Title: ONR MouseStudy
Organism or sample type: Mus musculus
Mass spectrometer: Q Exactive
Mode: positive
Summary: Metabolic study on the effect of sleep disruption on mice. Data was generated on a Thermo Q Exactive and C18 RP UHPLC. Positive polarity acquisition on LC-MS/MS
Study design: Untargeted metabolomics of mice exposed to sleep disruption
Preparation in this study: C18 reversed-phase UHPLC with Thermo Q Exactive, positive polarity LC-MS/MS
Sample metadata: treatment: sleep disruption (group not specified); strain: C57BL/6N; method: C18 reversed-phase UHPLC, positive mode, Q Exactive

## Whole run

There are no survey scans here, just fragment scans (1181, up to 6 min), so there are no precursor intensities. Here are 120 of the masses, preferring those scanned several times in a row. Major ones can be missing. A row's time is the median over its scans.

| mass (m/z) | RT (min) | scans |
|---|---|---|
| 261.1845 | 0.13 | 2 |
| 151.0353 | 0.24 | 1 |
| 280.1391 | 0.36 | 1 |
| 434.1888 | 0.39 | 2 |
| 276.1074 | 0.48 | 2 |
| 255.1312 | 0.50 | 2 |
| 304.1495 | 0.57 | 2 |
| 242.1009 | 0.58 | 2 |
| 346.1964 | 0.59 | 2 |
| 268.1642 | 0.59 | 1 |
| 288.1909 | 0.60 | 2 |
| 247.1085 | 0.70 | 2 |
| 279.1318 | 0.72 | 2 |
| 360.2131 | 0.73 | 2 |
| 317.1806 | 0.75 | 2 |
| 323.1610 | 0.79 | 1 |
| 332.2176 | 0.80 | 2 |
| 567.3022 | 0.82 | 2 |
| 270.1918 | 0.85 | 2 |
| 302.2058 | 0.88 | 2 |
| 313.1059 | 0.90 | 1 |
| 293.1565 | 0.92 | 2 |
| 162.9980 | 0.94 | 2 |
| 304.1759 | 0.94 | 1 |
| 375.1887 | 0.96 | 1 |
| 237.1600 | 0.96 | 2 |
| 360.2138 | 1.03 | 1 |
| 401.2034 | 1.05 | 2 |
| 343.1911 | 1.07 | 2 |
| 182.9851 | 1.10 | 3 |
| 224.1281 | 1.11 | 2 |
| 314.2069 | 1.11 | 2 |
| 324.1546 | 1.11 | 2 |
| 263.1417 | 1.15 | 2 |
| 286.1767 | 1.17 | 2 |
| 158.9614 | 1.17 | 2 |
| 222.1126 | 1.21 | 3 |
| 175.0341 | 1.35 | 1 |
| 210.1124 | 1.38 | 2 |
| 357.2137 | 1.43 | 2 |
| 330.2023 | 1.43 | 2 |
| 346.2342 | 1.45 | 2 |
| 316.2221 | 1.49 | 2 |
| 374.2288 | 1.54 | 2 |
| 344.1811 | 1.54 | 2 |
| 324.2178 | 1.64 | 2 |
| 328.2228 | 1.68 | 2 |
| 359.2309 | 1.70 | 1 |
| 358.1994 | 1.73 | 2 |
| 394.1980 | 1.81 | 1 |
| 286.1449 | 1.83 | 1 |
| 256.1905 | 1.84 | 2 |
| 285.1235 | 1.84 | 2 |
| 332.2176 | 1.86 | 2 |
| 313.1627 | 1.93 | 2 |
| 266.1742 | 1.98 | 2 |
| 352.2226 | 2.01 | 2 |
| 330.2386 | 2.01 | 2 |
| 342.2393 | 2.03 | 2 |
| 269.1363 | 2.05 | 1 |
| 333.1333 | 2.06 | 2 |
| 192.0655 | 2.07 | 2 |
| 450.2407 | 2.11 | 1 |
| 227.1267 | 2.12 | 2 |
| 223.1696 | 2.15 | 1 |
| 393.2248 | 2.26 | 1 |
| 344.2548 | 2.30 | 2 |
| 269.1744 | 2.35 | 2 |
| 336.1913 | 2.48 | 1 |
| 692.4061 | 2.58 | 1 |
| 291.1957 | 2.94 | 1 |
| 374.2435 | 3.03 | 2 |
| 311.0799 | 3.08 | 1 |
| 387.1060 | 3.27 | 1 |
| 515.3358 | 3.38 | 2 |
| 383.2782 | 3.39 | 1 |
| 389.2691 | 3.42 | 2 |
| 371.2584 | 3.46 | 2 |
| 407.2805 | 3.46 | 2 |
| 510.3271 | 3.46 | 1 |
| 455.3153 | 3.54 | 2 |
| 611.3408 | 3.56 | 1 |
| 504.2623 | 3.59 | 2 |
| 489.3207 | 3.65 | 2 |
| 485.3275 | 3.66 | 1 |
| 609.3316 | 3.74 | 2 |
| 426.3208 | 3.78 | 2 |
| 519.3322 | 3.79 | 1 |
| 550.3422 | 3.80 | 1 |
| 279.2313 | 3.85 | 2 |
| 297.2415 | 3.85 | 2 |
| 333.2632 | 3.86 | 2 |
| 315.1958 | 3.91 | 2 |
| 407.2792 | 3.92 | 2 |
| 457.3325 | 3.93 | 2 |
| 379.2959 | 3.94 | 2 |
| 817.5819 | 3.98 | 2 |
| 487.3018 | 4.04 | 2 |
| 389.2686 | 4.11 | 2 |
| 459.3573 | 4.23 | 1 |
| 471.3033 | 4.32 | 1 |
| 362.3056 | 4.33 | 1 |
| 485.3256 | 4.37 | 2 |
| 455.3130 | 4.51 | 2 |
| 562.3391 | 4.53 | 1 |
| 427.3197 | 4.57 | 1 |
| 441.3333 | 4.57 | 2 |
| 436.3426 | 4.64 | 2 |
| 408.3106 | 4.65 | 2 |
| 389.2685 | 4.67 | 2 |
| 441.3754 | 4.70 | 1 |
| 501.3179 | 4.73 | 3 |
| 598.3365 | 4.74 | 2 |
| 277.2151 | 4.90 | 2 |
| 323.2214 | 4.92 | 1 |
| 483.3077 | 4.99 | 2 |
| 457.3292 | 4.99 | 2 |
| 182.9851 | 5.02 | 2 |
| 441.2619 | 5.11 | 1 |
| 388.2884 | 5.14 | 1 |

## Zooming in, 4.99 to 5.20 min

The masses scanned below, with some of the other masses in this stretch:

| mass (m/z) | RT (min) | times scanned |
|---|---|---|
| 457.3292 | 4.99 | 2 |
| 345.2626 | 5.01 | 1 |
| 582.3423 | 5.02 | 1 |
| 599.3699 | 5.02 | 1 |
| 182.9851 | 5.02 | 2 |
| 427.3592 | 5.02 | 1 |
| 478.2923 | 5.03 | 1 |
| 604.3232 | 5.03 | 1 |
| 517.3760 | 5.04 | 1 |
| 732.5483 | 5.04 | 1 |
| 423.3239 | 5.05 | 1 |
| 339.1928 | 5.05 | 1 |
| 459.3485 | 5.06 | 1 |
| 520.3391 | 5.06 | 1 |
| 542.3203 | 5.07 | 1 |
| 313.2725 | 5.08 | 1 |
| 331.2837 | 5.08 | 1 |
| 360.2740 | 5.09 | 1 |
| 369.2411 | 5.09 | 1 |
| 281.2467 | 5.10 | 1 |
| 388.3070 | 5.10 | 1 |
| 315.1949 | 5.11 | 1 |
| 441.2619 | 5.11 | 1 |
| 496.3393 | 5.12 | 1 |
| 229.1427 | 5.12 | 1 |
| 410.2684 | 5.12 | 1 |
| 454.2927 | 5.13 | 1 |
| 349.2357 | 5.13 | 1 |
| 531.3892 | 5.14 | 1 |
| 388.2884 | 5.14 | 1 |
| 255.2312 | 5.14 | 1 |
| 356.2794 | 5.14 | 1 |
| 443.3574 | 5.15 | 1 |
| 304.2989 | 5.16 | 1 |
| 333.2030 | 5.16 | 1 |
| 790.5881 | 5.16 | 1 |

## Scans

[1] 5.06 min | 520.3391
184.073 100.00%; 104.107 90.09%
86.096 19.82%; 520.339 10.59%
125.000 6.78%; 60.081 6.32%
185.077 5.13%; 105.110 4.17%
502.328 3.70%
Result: [M+H]+ of LPC 18:2, C26H50NO7P (rule-based lipid annotation).

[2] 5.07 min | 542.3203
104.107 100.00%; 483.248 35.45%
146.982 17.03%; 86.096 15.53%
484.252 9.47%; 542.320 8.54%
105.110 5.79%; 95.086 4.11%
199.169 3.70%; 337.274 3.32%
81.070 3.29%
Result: Elutes with scan 1, and together they fit one molecule, C26H50NO7P, as [M+H]+ there and [M+Na]+ here. The ion is then C26H50NNaO7P+.

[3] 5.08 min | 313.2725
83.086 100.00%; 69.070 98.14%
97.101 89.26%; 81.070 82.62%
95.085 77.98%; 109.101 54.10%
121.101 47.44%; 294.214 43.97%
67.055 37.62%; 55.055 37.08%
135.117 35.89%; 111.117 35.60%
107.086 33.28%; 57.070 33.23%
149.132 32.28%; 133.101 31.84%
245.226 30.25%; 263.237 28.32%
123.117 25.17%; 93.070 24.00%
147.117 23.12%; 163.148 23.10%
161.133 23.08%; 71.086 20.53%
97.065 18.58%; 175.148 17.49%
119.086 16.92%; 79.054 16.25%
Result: A weak lead: FA 18:1;O methyl ester, C19H36O3, [M+H]+. (p = 0.83)

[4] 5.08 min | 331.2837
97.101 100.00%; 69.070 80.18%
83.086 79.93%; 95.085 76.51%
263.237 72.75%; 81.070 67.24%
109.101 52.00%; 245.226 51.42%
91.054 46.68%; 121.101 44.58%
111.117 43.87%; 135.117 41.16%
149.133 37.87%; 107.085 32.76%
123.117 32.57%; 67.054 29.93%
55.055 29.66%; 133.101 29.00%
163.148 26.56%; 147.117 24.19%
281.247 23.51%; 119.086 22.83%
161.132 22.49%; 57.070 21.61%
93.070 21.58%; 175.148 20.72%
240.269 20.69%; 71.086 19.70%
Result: Likely formula C19H38O4 ([M+H]+, ion C19H39O4+). (p = 0.99).
Ranked candidates for C19H38O4 [M+H]+: methyl 9,18-dihydroxyoctadecanoate, COC(=O)CCCCCCCC(O)CCCCCCCCCO: 0.18 | methyl 10,18-dihydroxyoctadecanoate, COC(=O)CCCCCCCCC(O)CCCCCCCCO: 0.16 | methyl 9,10-dihydroxyoctadecanoate, CCCCCCCCC(O)C(O)CCCCCCCC(=O)OC: 0.04 | none of these: 0.62

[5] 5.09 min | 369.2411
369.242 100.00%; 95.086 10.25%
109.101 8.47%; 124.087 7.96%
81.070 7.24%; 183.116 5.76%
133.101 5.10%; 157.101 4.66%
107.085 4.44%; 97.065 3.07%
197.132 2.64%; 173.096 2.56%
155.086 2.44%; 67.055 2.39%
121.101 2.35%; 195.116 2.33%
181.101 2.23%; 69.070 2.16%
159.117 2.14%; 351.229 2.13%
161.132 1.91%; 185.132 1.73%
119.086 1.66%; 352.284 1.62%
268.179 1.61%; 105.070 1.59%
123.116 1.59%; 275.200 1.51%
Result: Appears at about the same time as scan 4, and the two masses fit one molecule, C19H38O4, as [M+H]+ there and [M+K]+ here. From this scan alone: Best ion formula, uncertain: C24H33O3+. (p = 0.74)

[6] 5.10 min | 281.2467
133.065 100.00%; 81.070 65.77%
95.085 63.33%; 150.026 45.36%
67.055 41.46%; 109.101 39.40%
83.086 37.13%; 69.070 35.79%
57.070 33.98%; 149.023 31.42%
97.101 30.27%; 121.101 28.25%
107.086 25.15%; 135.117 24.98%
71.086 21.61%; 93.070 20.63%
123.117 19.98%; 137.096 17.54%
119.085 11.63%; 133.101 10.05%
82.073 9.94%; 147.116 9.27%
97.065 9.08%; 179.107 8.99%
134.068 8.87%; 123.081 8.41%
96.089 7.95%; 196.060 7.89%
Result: Ion formula C18H33O2+; adduct and structure open. (p = 1.00)

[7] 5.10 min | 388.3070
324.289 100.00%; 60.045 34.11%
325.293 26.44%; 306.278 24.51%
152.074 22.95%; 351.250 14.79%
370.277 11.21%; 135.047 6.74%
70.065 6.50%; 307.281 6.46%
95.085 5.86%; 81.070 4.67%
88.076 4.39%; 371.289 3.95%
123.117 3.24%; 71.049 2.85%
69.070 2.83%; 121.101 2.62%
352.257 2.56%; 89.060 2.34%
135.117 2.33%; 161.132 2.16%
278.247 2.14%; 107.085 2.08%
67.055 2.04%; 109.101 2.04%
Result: By mass alone: 95.085 C7H11+, 70.065 C4H8N+, 60.045 C2H6NO+. No formula scored well. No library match.

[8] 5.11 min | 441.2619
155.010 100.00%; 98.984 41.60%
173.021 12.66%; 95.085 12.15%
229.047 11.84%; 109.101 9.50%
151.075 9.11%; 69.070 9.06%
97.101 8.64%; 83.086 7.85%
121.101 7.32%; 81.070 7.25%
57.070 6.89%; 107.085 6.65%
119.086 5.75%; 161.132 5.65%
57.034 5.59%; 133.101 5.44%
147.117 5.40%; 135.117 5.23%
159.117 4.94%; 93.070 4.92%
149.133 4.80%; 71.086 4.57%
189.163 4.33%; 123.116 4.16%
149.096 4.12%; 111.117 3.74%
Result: A weak lead: LPG O-14:1, C20H41O8P, [M+H]+. (p = 0.61)

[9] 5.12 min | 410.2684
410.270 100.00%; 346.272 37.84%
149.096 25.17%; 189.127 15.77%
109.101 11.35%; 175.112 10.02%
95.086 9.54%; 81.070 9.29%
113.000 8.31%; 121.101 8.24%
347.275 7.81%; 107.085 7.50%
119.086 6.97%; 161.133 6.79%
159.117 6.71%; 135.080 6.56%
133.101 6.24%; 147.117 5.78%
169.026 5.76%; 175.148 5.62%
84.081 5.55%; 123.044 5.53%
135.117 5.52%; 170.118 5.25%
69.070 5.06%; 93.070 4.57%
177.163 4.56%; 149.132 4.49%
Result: By mass alone: 121.101 C9H13+, 109.101 C8H13+, 107.085 C8H11+, 95.086 C7H11+, 81.070 C6H9+. Candidate ion formulas, none certain: C19H41NO6P+ 0.11. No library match.

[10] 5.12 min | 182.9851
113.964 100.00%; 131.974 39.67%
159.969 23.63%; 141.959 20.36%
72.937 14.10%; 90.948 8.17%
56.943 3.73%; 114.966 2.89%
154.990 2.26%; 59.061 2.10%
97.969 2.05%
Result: Likely inorganic or metal-containing ion. (p = 0.80)

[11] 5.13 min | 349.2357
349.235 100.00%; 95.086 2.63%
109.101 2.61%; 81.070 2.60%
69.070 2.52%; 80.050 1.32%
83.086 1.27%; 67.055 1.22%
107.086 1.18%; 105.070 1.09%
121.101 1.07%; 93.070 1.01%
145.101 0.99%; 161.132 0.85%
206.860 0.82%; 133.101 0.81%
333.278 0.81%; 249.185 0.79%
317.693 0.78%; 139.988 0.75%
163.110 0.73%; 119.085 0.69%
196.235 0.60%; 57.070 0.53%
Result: Best ion formula, uncertain: C19H34NaO4+. (p = 0.74)

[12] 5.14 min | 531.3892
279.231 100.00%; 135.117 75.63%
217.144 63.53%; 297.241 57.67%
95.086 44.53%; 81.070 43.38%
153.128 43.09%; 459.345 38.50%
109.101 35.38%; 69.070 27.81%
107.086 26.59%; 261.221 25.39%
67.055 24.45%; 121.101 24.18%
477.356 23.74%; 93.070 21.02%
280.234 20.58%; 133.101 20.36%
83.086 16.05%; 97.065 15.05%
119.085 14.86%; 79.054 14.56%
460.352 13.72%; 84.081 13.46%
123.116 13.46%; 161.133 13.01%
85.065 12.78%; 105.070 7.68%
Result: Mass differences fit 3 H2O to 477.356. By mass alone: 153.128 C10H17O+, 135.117 C10H15+, 109.101 C8H13+, 95.086 C7H11+, 81.070 C6H9+. No formula scored well. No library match.

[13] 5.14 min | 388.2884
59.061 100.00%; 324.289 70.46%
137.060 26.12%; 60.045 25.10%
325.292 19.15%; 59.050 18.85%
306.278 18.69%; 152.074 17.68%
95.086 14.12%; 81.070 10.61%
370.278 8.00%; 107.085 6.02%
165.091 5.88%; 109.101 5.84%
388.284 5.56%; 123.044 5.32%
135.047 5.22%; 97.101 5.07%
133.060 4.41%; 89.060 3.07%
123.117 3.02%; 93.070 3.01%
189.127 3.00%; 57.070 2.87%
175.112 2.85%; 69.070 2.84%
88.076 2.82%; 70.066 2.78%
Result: By mass alone: 95.086 C7H11+, 81.070 C6H9+, 60.045 C2H6NO+, 59.061 C2H7N2+, 59.050 C3H7O+. No formula scored well. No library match.

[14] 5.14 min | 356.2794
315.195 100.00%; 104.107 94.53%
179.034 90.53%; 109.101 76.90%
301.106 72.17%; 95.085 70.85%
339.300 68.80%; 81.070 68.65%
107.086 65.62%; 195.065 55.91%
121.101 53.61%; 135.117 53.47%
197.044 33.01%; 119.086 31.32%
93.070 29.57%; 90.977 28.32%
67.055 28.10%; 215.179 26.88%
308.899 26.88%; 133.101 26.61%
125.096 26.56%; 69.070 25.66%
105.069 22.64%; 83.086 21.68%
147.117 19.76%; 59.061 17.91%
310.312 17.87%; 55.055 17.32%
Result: Best ion formula, uncertain: C20H38NO4+. (p = 0.74)

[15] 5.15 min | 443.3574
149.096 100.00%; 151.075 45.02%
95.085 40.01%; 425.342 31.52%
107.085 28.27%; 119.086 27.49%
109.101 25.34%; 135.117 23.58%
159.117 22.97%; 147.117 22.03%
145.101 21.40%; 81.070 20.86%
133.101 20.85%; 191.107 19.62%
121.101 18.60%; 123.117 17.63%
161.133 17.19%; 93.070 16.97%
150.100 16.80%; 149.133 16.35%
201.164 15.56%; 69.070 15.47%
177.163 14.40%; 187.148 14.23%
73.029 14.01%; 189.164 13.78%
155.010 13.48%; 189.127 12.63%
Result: By mass alone: 135.117 C10H15+, 119.086 C9H11+, 109.101 C8H13+, 107.085 C8H11+, 95.085 C7H11+. No formula scored well. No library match.

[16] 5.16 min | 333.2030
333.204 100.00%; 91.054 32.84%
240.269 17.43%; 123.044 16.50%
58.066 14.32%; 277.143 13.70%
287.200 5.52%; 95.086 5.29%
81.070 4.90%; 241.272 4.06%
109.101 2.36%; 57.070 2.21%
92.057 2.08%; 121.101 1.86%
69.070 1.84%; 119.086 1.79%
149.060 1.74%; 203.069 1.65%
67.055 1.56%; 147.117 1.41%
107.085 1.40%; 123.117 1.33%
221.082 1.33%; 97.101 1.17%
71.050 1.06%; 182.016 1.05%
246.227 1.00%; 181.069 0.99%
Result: Likely formula C18H30O4 ([M+Na]+, ion C18H30NaO4+). A better scan would help confirm this. (p = 0.91)

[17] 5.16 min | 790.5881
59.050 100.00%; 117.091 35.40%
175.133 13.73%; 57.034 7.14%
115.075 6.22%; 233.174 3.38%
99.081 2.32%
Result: [M+NH4]+ of C39H80O14, probably CC(O)COC(C)COC(C)COC(C)COC(C)COC(C)COC(C)COC(C)COC(C)COC(C)COC(C)COC(C)COC(C)CO. (p = 0.77).
Ranked candidates for C39H80O14 [M+NH4]+: CC(O)COC(C)COC(C)COC(C)COC(C)COC(C)COC(C)COC(C)COC(C)COC(C)COC(C)COC(C)COC(C)CO: 0.77 | none of these: 0.23

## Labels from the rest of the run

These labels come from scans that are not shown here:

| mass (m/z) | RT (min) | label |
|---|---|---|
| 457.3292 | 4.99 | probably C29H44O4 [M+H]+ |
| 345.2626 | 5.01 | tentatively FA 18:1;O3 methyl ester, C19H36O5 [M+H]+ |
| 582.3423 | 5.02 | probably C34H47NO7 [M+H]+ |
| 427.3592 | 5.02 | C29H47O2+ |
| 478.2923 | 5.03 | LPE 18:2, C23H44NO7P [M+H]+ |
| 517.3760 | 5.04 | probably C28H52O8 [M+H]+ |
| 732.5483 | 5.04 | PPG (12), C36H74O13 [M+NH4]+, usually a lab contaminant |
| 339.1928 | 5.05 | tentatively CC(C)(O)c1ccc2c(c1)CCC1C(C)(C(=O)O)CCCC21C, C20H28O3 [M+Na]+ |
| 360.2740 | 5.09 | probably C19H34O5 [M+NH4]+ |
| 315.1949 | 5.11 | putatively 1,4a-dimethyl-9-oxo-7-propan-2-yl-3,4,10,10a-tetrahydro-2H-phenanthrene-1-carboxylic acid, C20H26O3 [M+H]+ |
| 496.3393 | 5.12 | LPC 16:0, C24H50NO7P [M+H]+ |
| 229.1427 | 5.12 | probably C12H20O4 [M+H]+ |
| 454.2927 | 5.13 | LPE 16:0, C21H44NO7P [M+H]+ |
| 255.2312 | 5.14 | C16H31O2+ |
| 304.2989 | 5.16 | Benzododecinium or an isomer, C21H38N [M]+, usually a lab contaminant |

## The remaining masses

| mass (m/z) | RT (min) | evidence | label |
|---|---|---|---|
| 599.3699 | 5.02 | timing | probably [M+NH4]+ of the molecule that gives 582.3423 (C34H47NO7) |
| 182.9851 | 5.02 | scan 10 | probably an inorganic or metal-containing ion |
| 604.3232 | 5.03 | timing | probably [M+Na]+ of the molecule that gives 582.3423 (C34H47NO7) |
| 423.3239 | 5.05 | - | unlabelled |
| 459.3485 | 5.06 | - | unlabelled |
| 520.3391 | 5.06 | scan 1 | LPC 18:2, C26H50NO7P [M+H]+ |
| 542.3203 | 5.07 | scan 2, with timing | probably [M+Na]+ of the molecule that gives 520.3391 (LPC 18:2) |
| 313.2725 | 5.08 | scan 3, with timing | tentatively FA 18:1;O methyl ester, C19H36O3 [M+H]+, though it may just be [M+H-H2O]+ of the molecule that gives 331.2837 (C19H38O4) |
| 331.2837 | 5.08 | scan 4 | probably C19H38O4 [M+H]+ |
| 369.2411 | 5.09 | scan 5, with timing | tentatively C24H33O3+, though it may just be [M+K]+ of the molecule that gives 331.2837 (C19H38O4) |
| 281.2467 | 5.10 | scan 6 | C18H33O2+ |
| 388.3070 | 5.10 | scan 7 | unlabelled |
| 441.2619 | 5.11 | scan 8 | tentatively LPG O-14:1, C20H41O8P [M+H]+ |
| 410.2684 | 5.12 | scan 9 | unlabelled |
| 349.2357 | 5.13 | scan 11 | tentatively C19H34NaO4+ |
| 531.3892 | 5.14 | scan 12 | unlabelled |
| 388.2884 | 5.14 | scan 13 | unlabelled |
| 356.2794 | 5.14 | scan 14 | tentatively C20H38NO4+ |
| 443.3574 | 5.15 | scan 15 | unlabelled |
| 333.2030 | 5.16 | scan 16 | probably C18H30O4 [M+Na]+ |
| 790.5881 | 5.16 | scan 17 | likely CC(O)COC(C)COC(C)COC(C)COC(C)COC(C)COC(C)COC(C)COC(C)COC(C)COC(C)COC(C)COC(C)CO, C39H80O14 [M+NH4]+, usually a lab contaminant |

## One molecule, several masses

- At 5.02 min, 3 masses probably come from one molecule, C34H47NO7: 582.3423 [M+H]+, 604.3232 [M+Na]+ and 599.3699 [M+NH4]+.
- At 5.06 min, 2 masses probably come from one molecule, LPC 18:2 (C26H50NO7P): 520.3391 [M+H]+ and 542.3203 [M+Na]+.